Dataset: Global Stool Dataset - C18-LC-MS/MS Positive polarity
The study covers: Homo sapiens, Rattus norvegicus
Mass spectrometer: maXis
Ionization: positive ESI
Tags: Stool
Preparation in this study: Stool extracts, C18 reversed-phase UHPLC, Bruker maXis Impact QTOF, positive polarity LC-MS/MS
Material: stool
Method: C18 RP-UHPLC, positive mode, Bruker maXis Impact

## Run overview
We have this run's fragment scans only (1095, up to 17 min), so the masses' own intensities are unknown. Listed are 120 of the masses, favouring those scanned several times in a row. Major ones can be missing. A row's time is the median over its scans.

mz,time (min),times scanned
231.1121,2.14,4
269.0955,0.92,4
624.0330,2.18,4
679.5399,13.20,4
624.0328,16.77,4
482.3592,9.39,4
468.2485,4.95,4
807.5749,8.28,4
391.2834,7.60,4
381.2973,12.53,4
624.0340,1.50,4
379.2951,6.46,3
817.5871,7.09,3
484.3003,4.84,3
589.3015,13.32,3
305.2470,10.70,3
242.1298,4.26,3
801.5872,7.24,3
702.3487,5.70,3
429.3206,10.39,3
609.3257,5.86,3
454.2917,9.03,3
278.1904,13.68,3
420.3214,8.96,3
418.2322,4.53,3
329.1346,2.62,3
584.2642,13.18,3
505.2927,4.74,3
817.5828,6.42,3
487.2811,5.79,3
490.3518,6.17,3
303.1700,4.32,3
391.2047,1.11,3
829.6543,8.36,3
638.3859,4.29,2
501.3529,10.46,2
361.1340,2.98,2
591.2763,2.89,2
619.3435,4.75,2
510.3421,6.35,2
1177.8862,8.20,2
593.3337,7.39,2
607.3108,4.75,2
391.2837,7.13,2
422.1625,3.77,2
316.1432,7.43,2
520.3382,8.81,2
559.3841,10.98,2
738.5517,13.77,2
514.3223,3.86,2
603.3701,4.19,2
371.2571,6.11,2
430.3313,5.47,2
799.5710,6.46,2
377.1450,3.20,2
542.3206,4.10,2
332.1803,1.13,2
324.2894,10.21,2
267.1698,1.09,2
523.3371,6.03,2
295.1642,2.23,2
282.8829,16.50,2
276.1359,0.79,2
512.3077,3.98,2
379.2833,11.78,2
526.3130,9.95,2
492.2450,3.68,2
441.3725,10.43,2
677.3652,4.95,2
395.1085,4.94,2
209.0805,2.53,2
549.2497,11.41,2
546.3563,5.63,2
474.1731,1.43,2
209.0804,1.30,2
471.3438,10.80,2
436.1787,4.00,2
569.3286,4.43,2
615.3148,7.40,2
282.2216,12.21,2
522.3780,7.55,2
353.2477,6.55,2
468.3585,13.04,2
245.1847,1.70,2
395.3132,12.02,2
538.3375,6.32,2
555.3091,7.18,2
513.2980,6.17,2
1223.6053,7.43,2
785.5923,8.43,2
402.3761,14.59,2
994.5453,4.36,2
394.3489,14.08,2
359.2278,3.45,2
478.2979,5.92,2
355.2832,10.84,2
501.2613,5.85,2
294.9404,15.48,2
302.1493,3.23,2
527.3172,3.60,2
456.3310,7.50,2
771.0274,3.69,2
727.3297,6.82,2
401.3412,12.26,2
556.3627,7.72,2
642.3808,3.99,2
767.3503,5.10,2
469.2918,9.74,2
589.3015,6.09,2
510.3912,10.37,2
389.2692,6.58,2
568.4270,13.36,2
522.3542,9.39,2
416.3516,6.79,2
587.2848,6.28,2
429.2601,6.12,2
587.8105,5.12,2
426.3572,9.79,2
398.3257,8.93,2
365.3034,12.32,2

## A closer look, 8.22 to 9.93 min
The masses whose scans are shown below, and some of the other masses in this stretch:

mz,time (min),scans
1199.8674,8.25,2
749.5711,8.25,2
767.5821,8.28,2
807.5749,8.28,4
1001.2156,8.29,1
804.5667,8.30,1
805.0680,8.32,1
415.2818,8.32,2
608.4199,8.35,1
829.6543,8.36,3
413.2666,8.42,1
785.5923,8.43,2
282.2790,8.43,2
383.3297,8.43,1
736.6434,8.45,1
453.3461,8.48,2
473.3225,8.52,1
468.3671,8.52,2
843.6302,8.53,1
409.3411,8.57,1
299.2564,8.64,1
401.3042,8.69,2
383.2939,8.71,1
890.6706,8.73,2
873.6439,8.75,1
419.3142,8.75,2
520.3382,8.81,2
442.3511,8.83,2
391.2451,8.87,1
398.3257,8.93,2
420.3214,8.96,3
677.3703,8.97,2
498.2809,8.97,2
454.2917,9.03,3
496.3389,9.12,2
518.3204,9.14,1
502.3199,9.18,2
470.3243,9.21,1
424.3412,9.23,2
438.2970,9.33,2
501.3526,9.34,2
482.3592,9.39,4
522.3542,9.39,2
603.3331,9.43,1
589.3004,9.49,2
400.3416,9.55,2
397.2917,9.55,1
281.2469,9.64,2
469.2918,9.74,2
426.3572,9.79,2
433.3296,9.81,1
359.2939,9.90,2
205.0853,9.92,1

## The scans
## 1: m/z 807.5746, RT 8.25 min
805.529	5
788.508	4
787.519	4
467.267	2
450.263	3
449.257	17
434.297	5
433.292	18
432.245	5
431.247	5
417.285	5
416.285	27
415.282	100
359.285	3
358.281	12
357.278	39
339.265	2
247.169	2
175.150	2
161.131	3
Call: Composition C48H80NaO8+; not identified further. (p = 1.00).
Peaks: 357.278 C24H37O2+

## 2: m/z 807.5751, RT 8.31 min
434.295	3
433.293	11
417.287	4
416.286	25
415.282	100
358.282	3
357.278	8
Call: Composition C48H80NaO8+; not identified further. (p = 1.00).
Peaks: 357.278 C24H37O2+

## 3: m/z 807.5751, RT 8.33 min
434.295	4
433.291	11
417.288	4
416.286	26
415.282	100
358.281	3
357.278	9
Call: Composition C48H80NaO8+; not identified further. (p = 1.00).
Peaks: 357.278 C24H37O2+

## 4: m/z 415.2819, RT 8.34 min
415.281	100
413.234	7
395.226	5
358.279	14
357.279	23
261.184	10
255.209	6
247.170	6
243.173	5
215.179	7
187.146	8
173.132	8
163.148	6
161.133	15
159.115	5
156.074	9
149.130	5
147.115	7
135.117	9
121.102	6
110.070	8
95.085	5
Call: C24H40NaO4+; most likely C24H40O4 as [M+Na]+. No structure assigned. (p = 1.00).
Peaks: 95.085 C7H11+; 121.102 C9H13+; 135.117 C10H15+; 147.115 C11H15+; 159.115 C12H15+; 161.133 C12H17+; 163.148 C12H19+; 173.132 C13H17+; 215.179 C16H23+; 243.173 C17H23O+; 247.170 C16H23O2+; 261.184 C17H25O2+; 357.279 C24H37O2+; 415.281 C24H40NaO4+ (precursor)
Candidates for C24H40O4 [M+Na]+, with the chance of each: 0.21 Deoxycholic acid, CC(CCC(=O)O)C1CCC2C3CCC4CC(O)CCC4(C)C3CC(O)C12C; 0.14 CC(CCC(=O)O)C1CCC2C3CCC4CC(O)CCC4(C)C3C(O)CC12C; 0.09 Isodeoxycholic acid, CC(CCC(=O)O)C1CCC2C3C(O)CC4CCCCC4(C)C3CC(O)C12C; 0.09 1beta,3alpha-Dihydroxy-5beta-cholan-24-oic Acid, CC(CCC(=O)O)C1CCC2C3CCC4CC(O)CC(O)C4(C)C3CCC12C; 0.07 Hyodeoxycholic acid, CC(CCC(=O)O)C1CCC2C3CC(O)C4CC(O)CCC4(C)C3CCC12C; 0.40 something else

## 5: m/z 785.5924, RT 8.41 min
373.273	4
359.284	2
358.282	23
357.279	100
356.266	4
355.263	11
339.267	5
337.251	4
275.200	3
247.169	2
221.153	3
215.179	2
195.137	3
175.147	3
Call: Composition C48H81O8+; not identified further. (p = 1.00). Likely class: Steroids and steroid derivatives.
Peaks: 337.251 C24H33O+; 339.267 C24H35O+; 355.263 C24H35O2+; 357.279 C24H37O2+; 373.273 C24H37O3+

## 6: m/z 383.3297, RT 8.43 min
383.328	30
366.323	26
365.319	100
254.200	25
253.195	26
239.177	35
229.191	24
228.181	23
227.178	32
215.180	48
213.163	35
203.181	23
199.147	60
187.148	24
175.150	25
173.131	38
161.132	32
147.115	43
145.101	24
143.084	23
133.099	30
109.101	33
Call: Composition C27H43O+; not identified further. (p = 0.99).
Peaks: 109.101 C8H13+; 145.101 C11H13+; 161.132 C12H17+; 173.131 C13H17+; 187.148 C14H19+; 199.147 C15H19+; 213.163 C16H21+; 215.180 C16H23+; 227.178 C17H23+; 239.177 C18H23+; 253.195 C19H25+; 254.200 C19H26+•; 365.319 C27H41+ loss of H2O; 383.328 C27H43O+ (precursor)

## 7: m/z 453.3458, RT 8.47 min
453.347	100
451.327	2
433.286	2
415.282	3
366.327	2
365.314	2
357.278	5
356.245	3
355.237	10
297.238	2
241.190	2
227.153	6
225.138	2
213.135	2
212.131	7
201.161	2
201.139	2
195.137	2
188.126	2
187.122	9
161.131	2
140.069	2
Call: Candidate ion formulas, none certain: C29H45N2O2+ 0.16.

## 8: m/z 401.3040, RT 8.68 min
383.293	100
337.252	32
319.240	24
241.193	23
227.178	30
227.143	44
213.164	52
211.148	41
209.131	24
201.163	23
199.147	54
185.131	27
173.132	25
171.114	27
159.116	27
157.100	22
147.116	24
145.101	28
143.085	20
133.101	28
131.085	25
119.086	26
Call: Composition C26H41O3+; not identified further. (p = 1.00). Likely class: Steroids and steroid derivatives.
Peaks: 119.086 C9H11+; 131.085 C10H11+; 133.101 C10H13+; 143.085 C11H11+; 145.101 C11H13+; 147.116 C11H15+; 157.100 C12H13+; 159.116 C12H15+; 173.132 C13H17+; 185.131 C14H17+; 199.147 C15H19+; 201.163 C15H21+; 209.131 C16H17+; 211.148 C16H19+; 213.164 C16H21+; 227.143 C16H19O+; 227.178 C17H23+; 241.193 C18H25+; 319.240 C24H31+; 337.252 C24H33O+; 383.293 C26H39O2+ loss of H2O

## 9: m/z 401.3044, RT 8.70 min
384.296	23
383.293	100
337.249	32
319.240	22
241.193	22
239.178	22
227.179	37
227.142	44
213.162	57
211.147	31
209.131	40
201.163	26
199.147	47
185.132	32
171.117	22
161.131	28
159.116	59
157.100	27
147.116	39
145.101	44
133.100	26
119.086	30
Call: Composition C26H41O3+; not identified further. (p = 1.00). Likely class: Steroids and steroid derivatives.
Peaks: 119.086 C9H11+; 145.101 C11H13+; 147.116 C11H15+; 157.100 C12H13+; 159.116 C12H15+; 161.131 C12H17+; 171.117 C13H15+; 185.132 C14H17+; 199.147 C15H19+; 201.163 C15H21+; 209.131 C16H17+; 211.147 C16H19+; 213.162 C16H21+; 227.142 C16H19O+; 227.179 C17H23+; 239.178 C18H23+; 319.240 C24H31+; 337.249 C24H33O+; 383.293 C26H39O2+ loss of H2O

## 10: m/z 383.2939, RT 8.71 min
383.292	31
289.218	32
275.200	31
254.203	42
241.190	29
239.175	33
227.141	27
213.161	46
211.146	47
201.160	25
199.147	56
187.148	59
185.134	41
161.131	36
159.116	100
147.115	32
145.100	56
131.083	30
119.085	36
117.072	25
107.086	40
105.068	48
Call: Best ion formula, uncertain: C26H39O2+.

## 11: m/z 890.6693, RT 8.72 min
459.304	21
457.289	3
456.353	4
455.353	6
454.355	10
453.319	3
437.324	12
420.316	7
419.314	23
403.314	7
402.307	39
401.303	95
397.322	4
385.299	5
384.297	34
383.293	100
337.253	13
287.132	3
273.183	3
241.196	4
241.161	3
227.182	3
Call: Best ion formula, uncertain: C52H92NO10+. Another ion of the same compound would help confirm this. (p = 0.76).
Peaks: 337.253 C24H33O+; 383.293 C26H39O2+; 401.303 C26H41O3+; 419.314 C26H43O4+; 437.324 C26H45O5+; 459.304 C35H39+

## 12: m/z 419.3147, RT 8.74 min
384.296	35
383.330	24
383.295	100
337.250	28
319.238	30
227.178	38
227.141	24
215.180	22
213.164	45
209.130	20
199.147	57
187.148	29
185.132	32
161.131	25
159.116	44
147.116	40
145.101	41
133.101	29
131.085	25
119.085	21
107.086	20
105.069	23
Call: Level 3: related to the [M+H-H2O]+ ion of 3a,4b,7a-trihydroxy-5b-cholanoic acid, CC(CCC(=O)O)C1CCC2C3C(O)CC4C(O)C(O)CCC4(C)C3CCC12C, with +C2H4 (+28.0313 Da). That gives C26H43O4+. Treat the relationship as a lead only.
Peaks: 105.069 C8H9+; 107.086 C8H11+; 119.085 C9H11+; 131.085 C10H11+; 133.101 C10H13+; 145.101 C11H13+; 147.116 C11H15+; 159.116 C12H15+; 161.131 C12H17+; 185.132 C14H17+; 187.148 C14H19+; 199.147 C15H19+; 213.164 C16H21+; 227.141 C16H19O+; 227.178 C17H23+; 337.250 C24H33O+; 383.295 C26H39O2+ loss of 2 H2O

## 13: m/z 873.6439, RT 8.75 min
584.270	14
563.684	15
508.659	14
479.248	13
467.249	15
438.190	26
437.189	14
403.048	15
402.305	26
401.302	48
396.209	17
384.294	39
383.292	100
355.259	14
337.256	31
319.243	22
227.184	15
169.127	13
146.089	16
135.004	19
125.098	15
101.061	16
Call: Composition C52H89O10+; not identified further. A better scan would help confirm this.

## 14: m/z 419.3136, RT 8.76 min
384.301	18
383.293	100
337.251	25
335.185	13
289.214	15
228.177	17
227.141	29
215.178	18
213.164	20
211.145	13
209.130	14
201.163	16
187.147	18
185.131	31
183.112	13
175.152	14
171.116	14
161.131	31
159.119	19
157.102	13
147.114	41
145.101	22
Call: Best ion formula, uncertain: C26H43O4+. (p = 0.80).
Peaks: 145.101 C11H13+; 161.131 C12H17+; 171.116 C13H15+; 185.131 C14H17+; 187.147 C14H19+; 201.163 C15H21+; 213.164 C16H21+; 215.178 C16H23+; 227.141 C16H19O+; 289.214 C19H29O2+; 337.251 C24H33O+; 383.293 C26H39O2+ loss of 2 H2O; 384.301 C26H40O2+•

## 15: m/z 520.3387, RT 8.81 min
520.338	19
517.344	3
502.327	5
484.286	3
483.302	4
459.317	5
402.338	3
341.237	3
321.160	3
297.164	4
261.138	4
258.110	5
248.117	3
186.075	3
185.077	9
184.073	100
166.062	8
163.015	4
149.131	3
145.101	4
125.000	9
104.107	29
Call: LPC 18:2, C26H50NO7P, [M+H]+; lysophosphatidylcholine by its class-specific fragments.
Peaks: 104.107 C5H14NO+; 125.000 C2H6O4P+; 163.015 C5H8O4P+; 166.062 C5H13NO3P+; 184.073 C5H15NO4P+; 502.327 C26H49NO6P+ loss of H2O; 520.338 C26H51NO7P+ (precursor)

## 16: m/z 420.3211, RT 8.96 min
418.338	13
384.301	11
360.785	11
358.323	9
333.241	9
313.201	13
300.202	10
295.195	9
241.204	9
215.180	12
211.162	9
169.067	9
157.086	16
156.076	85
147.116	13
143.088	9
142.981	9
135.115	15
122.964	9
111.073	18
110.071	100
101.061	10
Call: A weak lead: FA 18:1 amide of histidine, C24H41N3O3, [M+H]+. (p = 0.50).
Peaks: 110.071 C5H8N3+; 147.116 C11H15+; 156.076 C6H10N3O2+; 157.086 C8H13O3+; 333.241 C21H33O3+ loss of C3H9N3; 384.301 C24H38N3O+ loss of 2 H2O

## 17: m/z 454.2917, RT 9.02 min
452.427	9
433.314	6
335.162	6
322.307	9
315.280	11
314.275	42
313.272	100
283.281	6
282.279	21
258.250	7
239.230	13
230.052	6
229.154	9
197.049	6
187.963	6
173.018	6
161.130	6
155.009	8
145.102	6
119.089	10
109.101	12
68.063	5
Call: Fragments are those of a lysophosphatidylethanolamine. Mass fits LPE 16:0, C21H44NO7P, as [M+H]+.
Peaks: 109.101 C8H13+; 155.009 C3H8O5P+; 282.279 C18H36NO+; 313.272 C19H37O3+

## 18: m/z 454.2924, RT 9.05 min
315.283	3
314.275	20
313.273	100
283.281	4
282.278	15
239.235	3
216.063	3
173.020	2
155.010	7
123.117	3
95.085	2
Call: Fragments are those of a lysophosphatidylethanolamine. Mass fits LPE 16:0, C21H44NO7P, as [M+H]+.
Peaks: 155.010 C3H8O5P+; 282.278 C18H36NO+; 313.273 C19H37O3+

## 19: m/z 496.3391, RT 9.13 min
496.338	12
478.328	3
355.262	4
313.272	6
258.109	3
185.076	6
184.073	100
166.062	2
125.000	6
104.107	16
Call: [M+H]+ of LPC 16:0, C24H50NO7P (rule-based lipid annotation).
Peaks: 104.107 C5H14NO+; 125.000 C2H6O4P+; 184.073 C5H15NO4P+; 313.272 C19H37O3+; 496.338 C24H51NO7P+ (precursor)

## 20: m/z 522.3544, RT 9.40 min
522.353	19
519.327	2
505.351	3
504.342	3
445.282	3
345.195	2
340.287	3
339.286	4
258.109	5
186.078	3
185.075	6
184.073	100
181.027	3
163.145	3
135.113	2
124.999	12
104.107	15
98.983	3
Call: lysophosphatidylcholine; LPC 18:1; C26H52NO7P; [M+H]+. Double-bond position and branching are not determined.
Peaks: 104.107 C5H14NO+; 124.999 C2H6O4P+; 184.073 C5H15NO4P+; 258.109 C8H21NO6P+; 339.286 C21H39O3+; 522.353 C26H53NO7P+ (precursor)

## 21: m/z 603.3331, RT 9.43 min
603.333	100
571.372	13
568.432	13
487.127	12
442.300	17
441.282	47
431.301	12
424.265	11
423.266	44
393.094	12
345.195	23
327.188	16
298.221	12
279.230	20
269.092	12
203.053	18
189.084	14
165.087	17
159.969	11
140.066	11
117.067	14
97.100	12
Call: Best ion formula, uncertain: C28H52NaO12+.

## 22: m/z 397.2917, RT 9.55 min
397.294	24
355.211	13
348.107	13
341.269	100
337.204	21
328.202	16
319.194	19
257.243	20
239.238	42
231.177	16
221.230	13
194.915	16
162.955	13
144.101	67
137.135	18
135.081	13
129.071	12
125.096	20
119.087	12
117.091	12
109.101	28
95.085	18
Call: By mass alone: 135.081 C9H11O+, 117.091 C6H13O2+, 109.101 C8H13+, 95.085 C7H11+.

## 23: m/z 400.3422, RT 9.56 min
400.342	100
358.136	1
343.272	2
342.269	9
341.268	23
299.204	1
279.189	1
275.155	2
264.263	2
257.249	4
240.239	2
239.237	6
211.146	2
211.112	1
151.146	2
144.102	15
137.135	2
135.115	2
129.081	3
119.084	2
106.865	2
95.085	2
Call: Composition C23H46NO4+; not identified further. (p = 1.00).
Peaks: 95.085 C7H11+; 144.102 C7H14NO2+; 211.146 C16H19+; 239.237 C16H31O+; 341.268 C20H37O4+ loss of C3H9N; 400.342 C23H46NO4+ (precursor)

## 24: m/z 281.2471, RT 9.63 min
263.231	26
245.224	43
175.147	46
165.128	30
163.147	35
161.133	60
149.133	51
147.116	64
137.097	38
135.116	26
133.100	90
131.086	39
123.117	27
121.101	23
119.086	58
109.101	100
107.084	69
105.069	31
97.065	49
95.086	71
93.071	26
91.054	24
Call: Composition C18H33O2+; not identified further. (p = 1.00).
Peaks: 91.054 C7H7+; 95.086 C7H11+; 97.065 C6H9O+; 105.069 C8H9+; 107.084 C8H11+; 109.101 C8H13+; 119.086 C9H11+; 121.101 C9H13+; 123.117 C9H15+; 131.086 C10H11+; 133.100 C10H13+; 135.116 C10H15+; 147.116 C11H15+; 163.147 C12H19+

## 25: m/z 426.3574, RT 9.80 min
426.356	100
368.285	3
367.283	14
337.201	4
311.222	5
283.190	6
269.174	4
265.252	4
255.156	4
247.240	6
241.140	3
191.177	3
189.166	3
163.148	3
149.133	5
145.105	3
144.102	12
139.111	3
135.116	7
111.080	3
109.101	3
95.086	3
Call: Composition C25H48NO4+; not identified further. (p = 1.00).
Peaks: 95.086 C7H11+; 109.101 C8H13+; 111.080 C7H11O+; 135.116 C10H15+; 139.111 C9H15O+; 144.102 C7H14NO2+; 163.148 C12H19+; 247.240 C18H31+; 265.252 C18H33O+; 269.174 C15H25O4+; 283.190 C16H27O4+; 311.222 C18H31O4+; 367.283 C22H39O4+ loss of C3H9N; 426.356 C25H48NO4+ (precursor)

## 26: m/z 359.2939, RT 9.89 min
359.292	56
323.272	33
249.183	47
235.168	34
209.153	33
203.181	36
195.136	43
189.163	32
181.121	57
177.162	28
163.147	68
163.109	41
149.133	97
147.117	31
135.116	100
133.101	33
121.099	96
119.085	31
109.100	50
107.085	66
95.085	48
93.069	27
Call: Neutral formula C24H40O3 ([M+H-H2O]+); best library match Lithocholic acid, SMILES C12CCC(C(C)CCC(=O)O)C1(C)CCC1C2CCC2CC(O)CCC21C.
Peaks: 95.085 C7H11+; 107.085 C8H11+; 109.100 C8H13+; 119.085 C9H11+; 133.101 C10H13+; 135.116 C10H15+; 147.117 C11H15+; 149.133 C11H17+; 163.147 C12H19+; 177.162 C13H21+; 181.121 C11H17O2+; 189.163 C14H21+; 195.136 C12H19O2+; 209.153 C13H21O2+; 235.168 C15H23O2+; 249.183 C16H25O2+; 323.272 C24H35+ loss of 2 H2O; 359.292 C24H39O2+ (precursor)

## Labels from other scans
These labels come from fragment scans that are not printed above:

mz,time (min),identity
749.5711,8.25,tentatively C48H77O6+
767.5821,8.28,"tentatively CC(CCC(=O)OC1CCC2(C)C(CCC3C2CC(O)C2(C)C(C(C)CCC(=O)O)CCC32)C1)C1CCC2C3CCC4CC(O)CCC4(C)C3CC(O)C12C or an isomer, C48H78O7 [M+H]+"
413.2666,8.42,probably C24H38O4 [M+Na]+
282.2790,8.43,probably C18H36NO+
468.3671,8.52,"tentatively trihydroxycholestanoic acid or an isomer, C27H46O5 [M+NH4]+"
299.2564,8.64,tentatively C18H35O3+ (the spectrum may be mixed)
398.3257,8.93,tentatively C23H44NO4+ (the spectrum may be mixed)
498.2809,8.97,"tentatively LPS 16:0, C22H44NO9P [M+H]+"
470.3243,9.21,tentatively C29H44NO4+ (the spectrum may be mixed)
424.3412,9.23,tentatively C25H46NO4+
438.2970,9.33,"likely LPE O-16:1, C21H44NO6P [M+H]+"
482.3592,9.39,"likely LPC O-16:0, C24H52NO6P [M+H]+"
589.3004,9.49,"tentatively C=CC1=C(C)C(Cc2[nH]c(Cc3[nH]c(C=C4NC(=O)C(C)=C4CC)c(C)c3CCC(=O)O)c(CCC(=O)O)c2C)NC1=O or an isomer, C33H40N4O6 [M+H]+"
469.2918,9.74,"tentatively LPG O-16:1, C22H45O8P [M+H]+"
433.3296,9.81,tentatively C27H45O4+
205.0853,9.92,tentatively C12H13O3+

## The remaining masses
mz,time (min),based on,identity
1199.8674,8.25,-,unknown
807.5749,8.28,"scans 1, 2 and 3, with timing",probably [2M+Na]+ of the molecule that gives 415.2818 (C24H40O4)
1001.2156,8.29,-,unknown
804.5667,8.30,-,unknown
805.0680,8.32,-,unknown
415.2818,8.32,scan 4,probably C24H40O4 [M+Na]+
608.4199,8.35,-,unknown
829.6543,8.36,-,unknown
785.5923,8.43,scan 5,C48H81O8+
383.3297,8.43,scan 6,C27H43O+
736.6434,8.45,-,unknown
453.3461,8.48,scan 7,unknown
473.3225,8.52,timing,probably [M+Na]+ of the molecule that gives 468.3671 (tentatively trihydroxycholestanoic acid or an isomer)
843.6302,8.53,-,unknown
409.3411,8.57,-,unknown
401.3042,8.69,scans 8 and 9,C26H41O3+
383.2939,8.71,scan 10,tentatively C26H39O2+
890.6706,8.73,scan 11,tentatively C52H92NO10+
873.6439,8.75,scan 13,probably C52H89O10+
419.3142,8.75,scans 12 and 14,C26H43O4+
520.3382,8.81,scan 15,"LPC 18:2, C26H50NO7P [M+H]+"
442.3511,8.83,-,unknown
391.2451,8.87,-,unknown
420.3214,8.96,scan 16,"tentatively FA 18:1 amide of histidine, C24H41N3O3 [M+H]+"
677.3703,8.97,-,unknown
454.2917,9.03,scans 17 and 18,"LPE 16:0, C21H44NO7P [M+H]+"
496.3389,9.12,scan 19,"LPC 16:0, C24H50NO7P [M+H]+"
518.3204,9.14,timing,probably [M+Na]+ of the molecule that gives 496.3389 (LPC 16:0)
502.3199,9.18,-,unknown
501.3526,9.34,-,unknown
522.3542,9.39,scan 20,"LPC 18:1, C26H52NO7P [M+H]+"
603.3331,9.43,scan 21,tentatively C28H52NaO12+
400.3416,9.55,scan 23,C23H46NO4+
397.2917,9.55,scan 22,unknown
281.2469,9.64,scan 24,C18H33O2+
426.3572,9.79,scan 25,C25H48NO4+
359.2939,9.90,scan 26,"putatively Lithocholic acid, C24H40O3 [M+H-H2O]+"

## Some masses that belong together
- At 8.32 min, 2 masses probably come from one molecule, C24H40O4: 415.2818 [M+Na]+ and 807.5749 [2M+Na]+.
- At 8.52 min, 2 masses probably come from one molecule, tentatively trihydroxycholestanoic acid or an isomer (C27H46O5): 468.3671 [M+NH4]+ and 473.3225 [M+Na]+.
- At 9.12 min, 2 masses probably come from one molecule, LPC 16:0 (C24H50NO7P): 496.3389 [M+H]+ and 518.3204 [M+Na]+.